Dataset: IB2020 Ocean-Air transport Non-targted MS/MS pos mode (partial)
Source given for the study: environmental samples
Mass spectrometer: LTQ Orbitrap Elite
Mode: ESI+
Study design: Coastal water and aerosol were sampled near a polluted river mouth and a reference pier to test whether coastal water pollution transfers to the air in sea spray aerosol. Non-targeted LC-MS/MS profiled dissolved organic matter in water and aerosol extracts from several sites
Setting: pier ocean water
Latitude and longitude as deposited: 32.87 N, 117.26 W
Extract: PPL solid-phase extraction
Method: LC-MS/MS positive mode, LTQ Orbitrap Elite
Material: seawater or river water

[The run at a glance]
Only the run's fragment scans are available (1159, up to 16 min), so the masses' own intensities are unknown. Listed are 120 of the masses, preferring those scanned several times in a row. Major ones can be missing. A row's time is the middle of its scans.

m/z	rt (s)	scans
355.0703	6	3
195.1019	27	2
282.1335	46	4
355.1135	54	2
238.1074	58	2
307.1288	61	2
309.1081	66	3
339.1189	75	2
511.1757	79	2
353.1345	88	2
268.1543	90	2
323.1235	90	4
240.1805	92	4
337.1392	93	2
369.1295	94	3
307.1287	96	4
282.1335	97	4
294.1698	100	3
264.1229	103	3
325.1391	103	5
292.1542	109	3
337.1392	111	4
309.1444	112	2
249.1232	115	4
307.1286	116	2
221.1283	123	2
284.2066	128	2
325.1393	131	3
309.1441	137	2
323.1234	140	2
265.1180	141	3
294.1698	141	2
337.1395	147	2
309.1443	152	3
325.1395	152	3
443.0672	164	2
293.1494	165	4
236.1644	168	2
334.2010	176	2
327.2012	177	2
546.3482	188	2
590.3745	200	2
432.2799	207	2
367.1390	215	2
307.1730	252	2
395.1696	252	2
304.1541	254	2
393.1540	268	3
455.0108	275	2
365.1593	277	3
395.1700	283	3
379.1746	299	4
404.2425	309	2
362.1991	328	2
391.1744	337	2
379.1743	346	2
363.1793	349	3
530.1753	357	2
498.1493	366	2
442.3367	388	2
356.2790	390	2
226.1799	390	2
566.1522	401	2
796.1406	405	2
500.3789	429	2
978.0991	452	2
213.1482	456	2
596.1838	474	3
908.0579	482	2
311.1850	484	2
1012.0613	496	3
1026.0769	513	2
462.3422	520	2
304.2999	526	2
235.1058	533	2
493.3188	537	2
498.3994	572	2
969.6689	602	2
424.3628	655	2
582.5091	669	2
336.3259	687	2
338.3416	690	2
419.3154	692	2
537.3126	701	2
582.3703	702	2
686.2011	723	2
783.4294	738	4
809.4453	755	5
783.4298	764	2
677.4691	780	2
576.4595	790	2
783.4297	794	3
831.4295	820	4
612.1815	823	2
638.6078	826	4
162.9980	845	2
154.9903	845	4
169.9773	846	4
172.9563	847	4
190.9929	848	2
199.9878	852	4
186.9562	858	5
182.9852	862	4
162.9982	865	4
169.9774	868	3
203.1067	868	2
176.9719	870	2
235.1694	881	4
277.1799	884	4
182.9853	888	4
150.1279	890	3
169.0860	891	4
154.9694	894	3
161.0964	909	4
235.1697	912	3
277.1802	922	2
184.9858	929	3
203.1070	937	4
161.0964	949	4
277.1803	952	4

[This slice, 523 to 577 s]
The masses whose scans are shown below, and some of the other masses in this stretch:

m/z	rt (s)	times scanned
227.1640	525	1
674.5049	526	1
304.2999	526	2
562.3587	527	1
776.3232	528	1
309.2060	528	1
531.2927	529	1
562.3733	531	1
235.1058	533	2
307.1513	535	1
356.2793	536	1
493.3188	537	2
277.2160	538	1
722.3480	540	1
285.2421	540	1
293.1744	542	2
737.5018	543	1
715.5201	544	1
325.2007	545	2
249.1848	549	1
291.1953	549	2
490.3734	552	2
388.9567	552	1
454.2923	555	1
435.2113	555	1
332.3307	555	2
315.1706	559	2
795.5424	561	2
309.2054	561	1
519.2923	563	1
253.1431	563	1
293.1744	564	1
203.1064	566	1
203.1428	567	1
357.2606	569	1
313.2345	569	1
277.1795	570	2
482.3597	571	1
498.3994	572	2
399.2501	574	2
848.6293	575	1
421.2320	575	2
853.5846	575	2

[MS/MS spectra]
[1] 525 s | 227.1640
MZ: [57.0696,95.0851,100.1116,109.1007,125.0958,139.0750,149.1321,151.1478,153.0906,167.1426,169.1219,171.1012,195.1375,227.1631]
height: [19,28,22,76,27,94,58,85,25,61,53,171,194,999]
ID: Likely formula C13H22O3 ([M+H]+, ion C13H23O3+).
Peak formulas, by exact mass: 57.0696 C4H9+; 95.0851 C7H11+; 109.1007 C8H13+; 125.0958 C8H13O+; 139.0750 C8H11O2+ (C5H12O lost); 149.1321 C11H17+ (C2H6O3 lost); 151.1478 C11H19+ (C2H4O3 lost); 153.0906 C9H13O2+ (C4H10O lost); 167.1426 C11H19O+ (C2H4O2 lost); 169.1219 C10H17O2+ (C3H6O lost); 171.1012 C9H15O3+ (C4H8 lost); 195.1375 C12H19O2+ (CH4O lost); 227.1631 C13H23O3+ (precursor)

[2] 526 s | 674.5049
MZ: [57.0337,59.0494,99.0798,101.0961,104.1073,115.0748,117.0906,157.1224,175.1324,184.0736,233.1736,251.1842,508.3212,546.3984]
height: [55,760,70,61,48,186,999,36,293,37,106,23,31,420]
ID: [M+NH4]+ of C33H68O12: PPG (11), CC(O)COC(C)COC(C)COC(C)COC(C)COC(C)COC(C)COC(C)COC(C)COC(C)COC(C)CO. Class: Organooxygen compounds.
Structure candidates for C33H68O12 [M+NH4]+, most likely first: 90% PPG (11), CC(O)COC(C)COC(C)COC(C)COC(C)COC(C)COC(C)COC(C)COC(C)COC(C)COC(C)CO; 10% not listed
Peak formulas, by exact mass: 57.0337 C3H5O+; 59.0494 C3H7O+; 99.0798 C6H11O+; 101.0961 C6H13O+; 115.0748 C6H11O2+; 117.0906 C6H13O2+; 175.1324 C9H19O3+; 233.1736 C12H25O4+

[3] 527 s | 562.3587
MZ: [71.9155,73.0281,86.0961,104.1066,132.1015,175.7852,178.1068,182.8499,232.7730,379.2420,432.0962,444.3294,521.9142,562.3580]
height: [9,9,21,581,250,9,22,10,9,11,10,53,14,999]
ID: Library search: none. Tentative formulas, best first: C28H52NO10+, score 0.35. Low-mass fragments fit 132.1015 C6H14NO2+, 104.1066 C5H14NO+.

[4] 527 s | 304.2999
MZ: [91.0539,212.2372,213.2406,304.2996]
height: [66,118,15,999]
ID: Benzododecinium, CCCCCCCCCCCC[N+](C)(C)Cc1ccccc1 or a close isomer (C21H38N, [M]+). Class: Benzene and substituted derivatives.
Peak formulas, by exact mass: 91.0539 C7H7+; 212.2372 C14H30N+ (C7H8 lost); 304.2996 C21H38N+ (precursor)

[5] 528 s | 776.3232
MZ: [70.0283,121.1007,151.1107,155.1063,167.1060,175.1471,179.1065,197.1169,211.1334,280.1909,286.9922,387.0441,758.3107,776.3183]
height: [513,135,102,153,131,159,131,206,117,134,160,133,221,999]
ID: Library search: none. Formula: undetermined. Neutral losses: H2O to 758.3107. Low-mass fragments fit 167.1060 C10H15O2+, 155.1063 C9H15O2+, 151.1107 C10H15O+, 121.1007 C9H13+, 70.0283 C3H4NO+.

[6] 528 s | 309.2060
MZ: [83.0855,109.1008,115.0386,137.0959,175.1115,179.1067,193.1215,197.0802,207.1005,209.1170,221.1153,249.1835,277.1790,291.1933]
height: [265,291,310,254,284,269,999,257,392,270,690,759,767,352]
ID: Ion formula C18H29O4+; adduct and structure open.
Peak formulas, by exact mass: 83.0855 C6H11+; 109.1008 C8H13+; 115.0386 C5H7O3+; 137.0959 C9H13O+; 175.1115 C12H15O+; 179.1067 C11H15O2+; 193.1215 C12H17O2+; 197.0802 C10H13O4+; 207.1005 C12H15O3+; 209.1170 C12H17O3+; 249.1835 C16H25O2+ (C2H4O2 lost); 277.1790 C17H25O3+ (CH4O lost)

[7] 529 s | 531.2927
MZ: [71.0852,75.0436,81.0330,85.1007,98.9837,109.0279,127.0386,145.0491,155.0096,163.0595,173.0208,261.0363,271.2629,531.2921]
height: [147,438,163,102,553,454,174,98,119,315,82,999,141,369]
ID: Probably LPI O-14:0, C23H47O11P, as [M+H]+.
Peak formulas, by exact mass: 71.0852 C5H11+; 75.0436 C3H7O2+; 81.0330 C5H5O+; 85.1007 C6H13+; 98.9837 H4O4P+; 109.0279 C6H5O2+; 127.0386 C6H7O3+; 145.0491 C6H9O4+; 155.0096 C3H8O5P+; 163.0595 C6H11O5+; 173.0208 C3H10O6P+; 261.0363 C6H14O9P+; 271.2629 C17H35O2+; 531.2921 C23H48O11P+ (precursor)

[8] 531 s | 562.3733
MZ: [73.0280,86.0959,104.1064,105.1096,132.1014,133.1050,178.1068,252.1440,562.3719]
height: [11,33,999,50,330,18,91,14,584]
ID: Tentatively LDGCC 22:6, CCC=CCC=CCC=CCC=CCC=CCC=CCCC(=O)OCC(O)COC(OCC[N+](C)(C)C)C(=O)[O-] or a related isomer (C32H51NO7, [M+H]+).
Peak formulas, by exact mass: 104.1064 C5H14NO+; 132.1014 C6H14NO2+; 178.1068 C7H16NO4+; 562.3719 C32H52NO7+ (precursor)

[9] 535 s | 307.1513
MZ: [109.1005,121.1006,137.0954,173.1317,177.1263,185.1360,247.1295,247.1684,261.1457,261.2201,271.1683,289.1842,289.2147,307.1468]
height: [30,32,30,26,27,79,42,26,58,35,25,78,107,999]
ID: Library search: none. Formula: undetermined. Neutral losses: CH2O2 to 261.1457, C2H4O2 to 247.1295. Low-mass fragments fit 173.1317 C13H17+, 137.0954 C9H13O+, 121.1006 C9H13+, 109.1005 C8H13+.

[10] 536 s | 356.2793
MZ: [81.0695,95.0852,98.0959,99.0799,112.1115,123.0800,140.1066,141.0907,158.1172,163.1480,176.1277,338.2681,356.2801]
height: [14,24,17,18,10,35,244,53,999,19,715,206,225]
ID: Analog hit: a known compound | CC(C)CC1NC(=O)CCCCCCCC(C)OC(=O)CC1O | [M+H]+ | delta +28.0313 | +C2H4. That gives C20H37NO4 ([M+H]+). The formula is firmer than the structure.
Peak formulas, by exact mass: 112.1115 C7H14N+; 123.0800 C8H11O+; 140.1066 C8H14NO+; 158.1172 C8H16NO2+; 163.1480 C12H19+; 176.1277 C8H18NO3+; 338.2681 C20H36NO3+ (H2O lost); 356.2801 C20H38NO4+ (precursor)

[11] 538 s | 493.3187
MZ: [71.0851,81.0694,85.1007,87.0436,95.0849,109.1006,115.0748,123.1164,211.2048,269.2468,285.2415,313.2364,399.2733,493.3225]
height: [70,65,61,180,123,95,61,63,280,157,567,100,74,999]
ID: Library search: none. Tentative formulas, best first: C25H49O7S+, score 0.83. If right, neutral C25H48O7S, [M+H]+. If C25H49O7S+: peaks explained: 399.2733 C22H39O6+, 313.2364 C18H33O4+, 285.2415 C17H33O3+, 269.2468 C17H33O2+, 211.2048 C14H27O+, 123.1164 C9H15+, 115.0748 C6H11O2+, 109.1006 C8H13+, 95.0849 C7H11+, 87.0436 C4H7O2+, 85.1007 C6H13+, 81.0694 C6H9+, 71.0851 C5H11+.

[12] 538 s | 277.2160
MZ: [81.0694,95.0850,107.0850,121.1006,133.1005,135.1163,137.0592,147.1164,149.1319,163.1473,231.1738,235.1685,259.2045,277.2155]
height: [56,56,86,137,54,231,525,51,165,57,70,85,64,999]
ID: Ion formula C18H29O2+; adduct and structure open.
Peak formulas, by exact mass: 81.0694 C6H9+; 95.0850 C7H11+; 107.0850 C8H11+; 121.1006 C9H13+; 133.1005 C10H13+; 135.1163 C10H15+; 137.0592 C8H9O2+; 147.1164 C11H15+; 149.1319 C11H17+; 163.1473 C12H19+; 231.1738 C16H23O+ (C2H6O lost); 235.1685 C15H23O2+ (C3H6 lost); 259.2045 C18H27O+ (H2O lost); 277.2155 C18H29O2+ (precursor)

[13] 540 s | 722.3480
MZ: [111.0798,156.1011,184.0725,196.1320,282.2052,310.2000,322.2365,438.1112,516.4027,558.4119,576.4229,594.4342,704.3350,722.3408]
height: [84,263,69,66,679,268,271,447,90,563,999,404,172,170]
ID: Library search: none. Formula: undetermined. Neutral losses: H2O to 704.3350. Low-mass fragments fit 156.1011 C8H14NO2+, 111.0798 C7H11O+.

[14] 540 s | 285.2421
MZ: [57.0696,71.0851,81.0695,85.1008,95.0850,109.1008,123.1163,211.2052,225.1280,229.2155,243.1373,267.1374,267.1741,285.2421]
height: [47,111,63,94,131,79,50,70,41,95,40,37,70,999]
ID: Ion formula C17H33O3+; adduct and structure open.
Peak formulas, by exact mass: 57.0696 C4H9+; 71.0851 C5H11+; 81.0695 C6H9+; 85.1008 C6H13+; 95.0850 C7H11+; 109.1008 C8H13+; 123.1163 C9H15+; 211.2052 C14H27O+ (C3H6O2 lost); 229.2155 C14H29O2+ (C3H4O lost); 285.2421 C17H33O3+ (precursor)

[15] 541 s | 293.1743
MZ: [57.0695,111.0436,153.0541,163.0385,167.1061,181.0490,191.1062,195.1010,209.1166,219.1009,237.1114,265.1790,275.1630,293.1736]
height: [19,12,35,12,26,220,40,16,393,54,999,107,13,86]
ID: Likely formula C17H24O4 ([M+H]+, ion C17H25O4+).
Peak formulas, by exact mass: 181.0490 C9H9O4+; 209.1166 C12H17O3+ (C5H8O lost); 219.1009 C13H15O3+ (C4H10O lost); 237.1114 C13H17O4+ (C4H8 lost); 265.1790 C16H25O3+ (CO lost); 293.1736 C17H25O4+ (precursor)

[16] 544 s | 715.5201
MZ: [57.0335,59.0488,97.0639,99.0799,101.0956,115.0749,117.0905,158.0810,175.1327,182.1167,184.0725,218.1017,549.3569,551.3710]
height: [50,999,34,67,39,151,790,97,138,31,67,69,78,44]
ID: [M+H]+ of C36H74O13: PPG (12), CC(O)COC(C)COC(C)COC(C)COC(C)COC(C)COC(C)COC(C)COC(C)COC(C)COC(C)COC(C)CO. Class: Organooxygen compounds.
Structure candidates for C36H74O13 [M+H]+, most likely first: 93% PPG (12), CC(O)COC(C)COC(C)COC(C)COC(C)COC(C)COC(C)COC(C)COC(C)COC(C)COC(C)COC(C)CO; 7% not listed
Peak formulas, by exact mass: 57.0335 C3H5O+; 59.0488 C3H7O+; 99.0799 C6H11O+; 115.0749 C6H11O2+; 117.0905 C6H13O2+; 175.1327 C9H19O3+

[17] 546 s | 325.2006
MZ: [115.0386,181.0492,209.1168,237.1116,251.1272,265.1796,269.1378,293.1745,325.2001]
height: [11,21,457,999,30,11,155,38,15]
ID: Likely formula C18H28O5 ([M+H]+, ion C18H29O5+).
Peak formulas, by exact mass: 209.1168 C12H17O3+; 237.1116 C13H17O4+ (C5H12O lost); 269.1378 C14H21O5+ (C4H8 lost); 325.2001 C18H29O5+ (precursor)

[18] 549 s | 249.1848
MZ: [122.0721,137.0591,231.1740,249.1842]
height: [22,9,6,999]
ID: Likely formula C16H24O2 ([M+H]+, ion C16H25O2+).
Structure candidates for C16H24O2 [M+H]+, most likely first: 14% Octyl phenylacetate, CCCCCCCCOC(=O)Cc1ccccc1; 3% 1-(4-methoxy-2,5-dimethylphenyl)cycloheptan-1-ol, COc1cc(C)c(C2(O)CCCCCC2)cc1C; 83% not listed
Peak formulas, by exact mass: 122.0721 C8H10O+•; 137.0591 C8H9O2+; 231.1740 C16H23O+ (H2O lost); 249.1842 C16H25O2+ (precursor)

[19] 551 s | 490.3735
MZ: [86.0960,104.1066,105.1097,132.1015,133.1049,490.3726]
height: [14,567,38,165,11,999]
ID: Likely LDGCC 16:0, CCCCCCCCCCCCCCCC(=O)OCC(O)COC(OCC[N+](C)(C)C)C(=O)[O-] or a close isomer (C26H51NO7, [M+H]+).
Peak formulas, by exact mass: 104.1066 C5H14NO+; 132.1015 C6H14NO2+; 490.3726 C26H52NO7+ (precursor)

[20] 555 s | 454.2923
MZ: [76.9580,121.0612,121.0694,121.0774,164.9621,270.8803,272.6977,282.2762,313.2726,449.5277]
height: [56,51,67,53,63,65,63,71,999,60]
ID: Fragments are those of a lysophosphatidylethanolamine. Mass fits LPE 16:0, C21H44NO7P, as [M+H]+.
Peak formulas, by exact mass: 313.2726 C19H37O3+

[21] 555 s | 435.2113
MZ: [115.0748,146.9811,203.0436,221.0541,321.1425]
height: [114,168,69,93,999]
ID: Likely formula C18H37O8P ([M+Na]+, ion C18H37NaO8P+). Class: Organic phosphoric acids and derivatives.
Structure candidates for C18H37O8P [M+Na]+, most likely first: 11% bis(2-butoxyethyl) 2-(4-oxobutoxy)ethyl phosphate, CCCCOCCOP(=O)(OCCOCCCC)OCCOCCCC=O; 8% CCCCOCCOP(=O)(OCCOCCCC)OCCOC(=O)CCC (in silico); 3% CCCCOCCOP(=O)(OCCOCCCC)OCCOC(=O)C(C)C (in silico); 78% not listed
Peak formulas, by exact mass: 115.0748 C6H11O2+; 146.9811 C2H5NaO4P+; 203.0436 C6H13NaO4P+; 221.0541 C6H15NaO5P+; 321.1425 C12H27NaO6P+

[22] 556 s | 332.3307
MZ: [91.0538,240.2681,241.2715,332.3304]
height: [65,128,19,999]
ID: Benzyl-dimethyl-tetradecylammonium, CCCCCCCCCCCCCC[N+](C)(C)Cc1ccccc1 or a close isomer (C23H42N, [M]+). Class: Benzene and substituted derivatives.
Peak formulas, by exact mass: 91.0538 C7H7+; 240.2681 C16H34N+ (C7H8 lost); 332.3304 C23H42N+ (precursor)

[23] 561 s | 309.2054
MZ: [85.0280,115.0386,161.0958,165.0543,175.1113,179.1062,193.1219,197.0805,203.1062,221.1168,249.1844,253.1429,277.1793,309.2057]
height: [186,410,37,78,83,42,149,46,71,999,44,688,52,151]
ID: Likely formula C18H28O4 ([M+H]+, ion C18H29O4+).
Peak formulas, by exact mass: 85.0280 C4H5O2+; 115.0386 C5H7O3+; 165.0543 C9H9O3+; 175.1113 C12H15O+; 179.1062 C11H15O2+; 193.1219 C12H17O2+; 197.0805 C10H13O4+; 221.1168 C13H17O3+ (C5H12O lost); 249.1844 C16H25O2+ (C2H4O2 lost); 253.1429 C14H21O4+ (C4H8 lost); 277.1793 C17H25O3+ (CH4O lost); 309.2057 C18H29O4+ (precursor)

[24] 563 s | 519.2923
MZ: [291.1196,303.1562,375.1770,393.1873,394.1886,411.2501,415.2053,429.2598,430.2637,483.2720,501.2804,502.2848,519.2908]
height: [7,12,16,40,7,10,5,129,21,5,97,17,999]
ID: Likely formula C27H44O8 ([M+Na]+, ion C27H44NaO8+).
Peak formulas, by exact mass: 291.1196 C14H20NaO5+; 303.1562 C16H24NaO4+; 375.1770 C19H28NaO6+; 393.1873 C19H30NaO7+; 411.2501 C24H36NaO4+; 429.2598 C24H38NaO5+ (C3H6O3 lost); 501.2804 C27H42NaO7+ (H2O lost); 519.2908 C27H44NaO8+ (precursor)

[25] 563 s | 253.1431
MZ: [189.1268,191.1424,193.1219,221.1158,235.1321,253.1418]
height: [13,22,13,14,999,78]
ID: Ion formula C14H21O4+; adduct and structure open.
Peak formulas, by exact mass: 235.1321 C14H19O3+ (H2O lost); 253.1418 C14H21O4+ (precursor)

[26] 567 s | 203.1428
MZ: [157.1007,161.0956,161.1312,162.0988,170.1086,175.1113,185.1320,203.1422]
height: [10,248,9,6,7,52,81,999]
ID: Ion formula C14H19O+; adduct and structure open.
Peak formulas, by exact mass: 157.1007 C12H13+ (C2H6O lost); 161.0956 C11H13O+ (C3H6 lost); 175.1113 C12H15O+ (C2H4 lost); 185.1320 C14H17+ (H2O lost); 203.1422 C14H19O+ (precursor)

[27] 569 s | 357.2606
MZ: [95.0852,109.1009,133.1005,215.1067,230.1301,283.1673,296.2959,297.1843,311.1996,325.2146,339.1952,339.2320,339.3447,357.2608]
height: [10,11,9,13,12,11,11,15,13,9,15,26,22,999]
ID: Tentative composition C18H38NaO5+. This ion alone may not settle the call.

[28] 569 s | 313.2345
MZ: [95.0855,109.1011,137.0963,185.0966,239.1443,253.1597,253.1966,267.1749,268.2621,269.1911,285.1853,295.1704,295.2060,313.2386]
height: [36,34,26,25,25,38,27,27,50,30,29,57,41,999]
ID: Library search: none. Formula: undetermined. Low-mass fragments fit 109.1011 C8H13+, 95.0855 C7H11+.

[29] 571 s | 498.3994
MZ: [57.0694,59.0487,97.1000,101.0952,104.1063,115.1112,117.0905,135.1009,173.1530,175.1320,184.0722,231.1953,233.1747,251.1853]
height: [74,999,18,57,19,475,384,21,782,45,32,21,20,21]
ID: Likely formula C25H52O8 ([M+NH4]+, ion C25H56NO8+). Class: Organooxygen compounds.
Structure candidates for C25H52O8 [M+NH4]+, most likely first: 36% CCCCOCC(C)OCC(C)OCC(C)OCC(C)OCC(C)OCC(C)OCC(C)O; 7% CCCCOC(C)COC(C)COC(C)COC(C)COC(C)COC(C)COC(C)CO; 5% CCC(C)OCC(C)OCC(C)OCC(C)OCC(C)OCC(C)OCC(C)OCC(C)O; 4% CC(C)COC(C)COC(C)COC(C)COC(C)COC(C)COC(C)COC(C)CO; 48% not listed
Peak formulas, by exact mass: 57.0694 C4H9+; 59.0487 C3H7O+; 101.0952 C6H13O+; 115.1112 C7H15O+; 117.0905 C6H13O2+; 173.1530 C10H21O2+; 175.1320 C9H19O3+

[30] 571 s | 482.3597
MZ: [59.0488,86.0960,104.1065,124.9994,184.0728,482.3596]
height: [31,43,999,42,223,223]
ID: Probably LPC O-16:0, C24H52NO6P, as [M+H]+.
Peak formulas, by exact mass: 86.0960 C5H12N+; 104.1065 C5H14NO+; 124.9994 C2H6O4P+; 184.0728 C5H15NO4P+; 482.3596 C24H53NO6P+ (precursor)

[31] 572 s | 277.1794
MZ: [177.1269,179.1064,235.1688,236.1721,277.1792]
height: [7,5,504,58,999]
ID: Likely formula C17H24O3 ([M+H]+, ion C17H25O3+).
Structure candidates for C17H24O3 [M+H]+, most likely first: 9% (3,6-ditert-butyl-2-formylphenyl) acetate, CC(=O)Oc1c(C(C)(C)C)ccc(C(C)(C)C)c1C=O; 4% (2,6-ditert-butyl-4-formylphenyl) acetate, CC(=O)Oc1c(C(C)(C)C)cc(C=O)cc1C(C)(C)C; 3% CC(=O)OC=C1C=C(C(C)(C)C)C(=O)C(C(C)(C)C)=C1; 84% not listed
Peak formulas, by exact mass: 235.1688 C15H23O2+ (C2H2O lost); 277.1792 C17H25O3+ (precursor)

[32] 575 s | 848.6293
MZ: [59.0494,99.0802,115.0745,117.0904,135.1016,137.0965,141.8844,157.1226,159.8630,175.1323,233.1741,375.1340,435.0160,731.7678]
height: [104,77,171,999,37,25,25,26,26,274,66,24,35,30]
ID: Likely CC(O)COC(C)COC(C)COC(C)COC(C)COC(C)COC(C)COC(C)COC(C)COC(C)COC(C)COC(C)COC(C)COC(C)CO (C42H86O15, [M+NH4]+).
Structure candidates for C42H86O15 [M+NH4]+, most likely first: 76% CC(O)COC(C)COC(C)COC(C)COC(C)COC(C)COC(C)COC(C)COC(C)COC(C)COC(C)COC(C)COC(C)COC(C)CO; 24% not listed
Peak formulas, by exact mass: 59.0494 C3H7O+; 99.0802 C6H11O+; 115.0745 C6H11O2+; 117.0904 C6H13O2+; 175.1323 C9H19O3+; 233.1741 C12H25O4+

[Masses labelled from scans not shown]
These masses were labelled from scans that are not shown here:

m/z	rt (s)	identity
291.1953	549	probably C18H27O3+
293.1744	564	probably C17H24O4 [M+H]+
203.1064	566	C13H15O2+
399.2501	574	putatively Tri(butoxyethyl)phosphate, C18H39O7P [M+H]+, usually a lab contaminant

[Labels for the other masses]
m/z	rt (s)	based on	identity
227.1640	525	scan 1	probably C13H22O3 [M+H]+
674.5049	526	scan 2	PPG (11), C33H68O12 [M+NH4]+, usually a lab contaminant
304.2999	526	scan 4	Benzododecinium or an isomer, C21H38N [M]+, usually a lab contaminant
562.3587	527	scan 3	no label
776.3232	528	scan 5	no label
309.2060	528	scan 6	C18H29O4+
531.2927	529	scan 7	likely LPI O-14:0, C23H47O11P [M+H]+
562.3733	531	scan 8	tentatively LDGCC 22:6 or an isomer, C32H51NO7 [M+H]+
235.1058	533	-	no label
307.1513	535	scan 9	no label
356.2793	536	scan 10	probably C20H37NO4 [M+H]+
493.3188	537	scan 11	no label
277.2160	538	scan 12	C18H29O2+
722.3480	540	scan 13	no label
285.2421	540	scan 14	C17H33O3+
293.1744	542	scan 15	probably C17H24O4 [M+H]+
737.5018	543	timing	probably [M+Na]+ of the molecule that gives 715.5201 (PPG (12)), usually a lab contaminant
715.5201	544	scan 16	PPG (12), C36H74O13 [M+H]+, usually a lab contaminant
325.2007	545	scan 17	probably C18H28O5 [M+H]+
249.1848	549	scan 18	probably C16H24O2 [M+H]+
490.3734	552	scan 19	likely LDGCC 16:0 or an isomer, C26H51NO7 [M+H]+
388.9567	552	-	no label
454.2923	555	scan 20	LPE 16:0, C21H44NO7P [M+H]+
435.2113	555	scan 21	probably C18H37O8P [M+Na]+
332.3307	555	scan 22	Benzyl-dimethyl-tetradecylammonium or an isomer, C23H42N [M]+, usually a lab contaminant
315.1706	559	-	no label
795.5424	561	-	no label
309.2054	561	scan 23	probably C18H28O4 [M+H]+
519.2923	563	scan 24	probably C27H44O8 [M+Na]+
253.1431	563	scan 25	C14H21O4+
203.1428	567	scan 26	C14H19O+
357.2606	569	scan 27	tentatively C18H38NaO5+
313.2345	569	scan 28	no label
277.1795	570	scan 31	probably C17H24O3 [M+H]+
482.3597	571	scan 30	likely LPC O-16:0, C24H52NO6P [M+H]+
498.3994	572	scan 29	probably C25H52O8 [M+NH4]+
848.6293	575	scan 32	likely CC(O)COC(C)COC(C)COC(C)COC(C)COC(C)COC(C)COC(C)COC(C)COC(C)COC(C)COC(C)COC(C)COC(C)CO, C42H86O15 [M+NH4]+, usually a lab contaminant
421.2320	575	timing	probably [M+Na]+ of the molecule that gives 399.2501 (putatively Tri(butoxyethyl)phosphate), usually a lab contaminant
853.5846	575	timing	probably [M+Na]+ of the molecule that gives 848.6293 (C42H86O15), usually a lab contaminant

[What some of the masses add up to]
- At 544 s, 2 masses probably come from one molecule, PPG (12) (C36H74O13), usually a lab contaminant: 715.5201 [M+H]+ and 737.5018 [M+Na]+.
- At 574 s, 2 masses probably come from one molecule, putatively Tri(butoxyethyl)phosphate (C18H39O7P), usually a lab contaminant: 399.2501 [M+H]+ and 421.2320 [M+Na]+.
- At 575 s, 2 masses probably come from one molecule, likely CC(O)COC(C)COC(C)COC(C)COC(C)COC(C)COC(C)COC(C)COC(C)COC(C)COC(C)COC(C)COC(C)COC(C)CO (C42H86O15), usually a lab contaminant: 848.6293 [M+NH4]+ and 853.5846 [M+Na]+.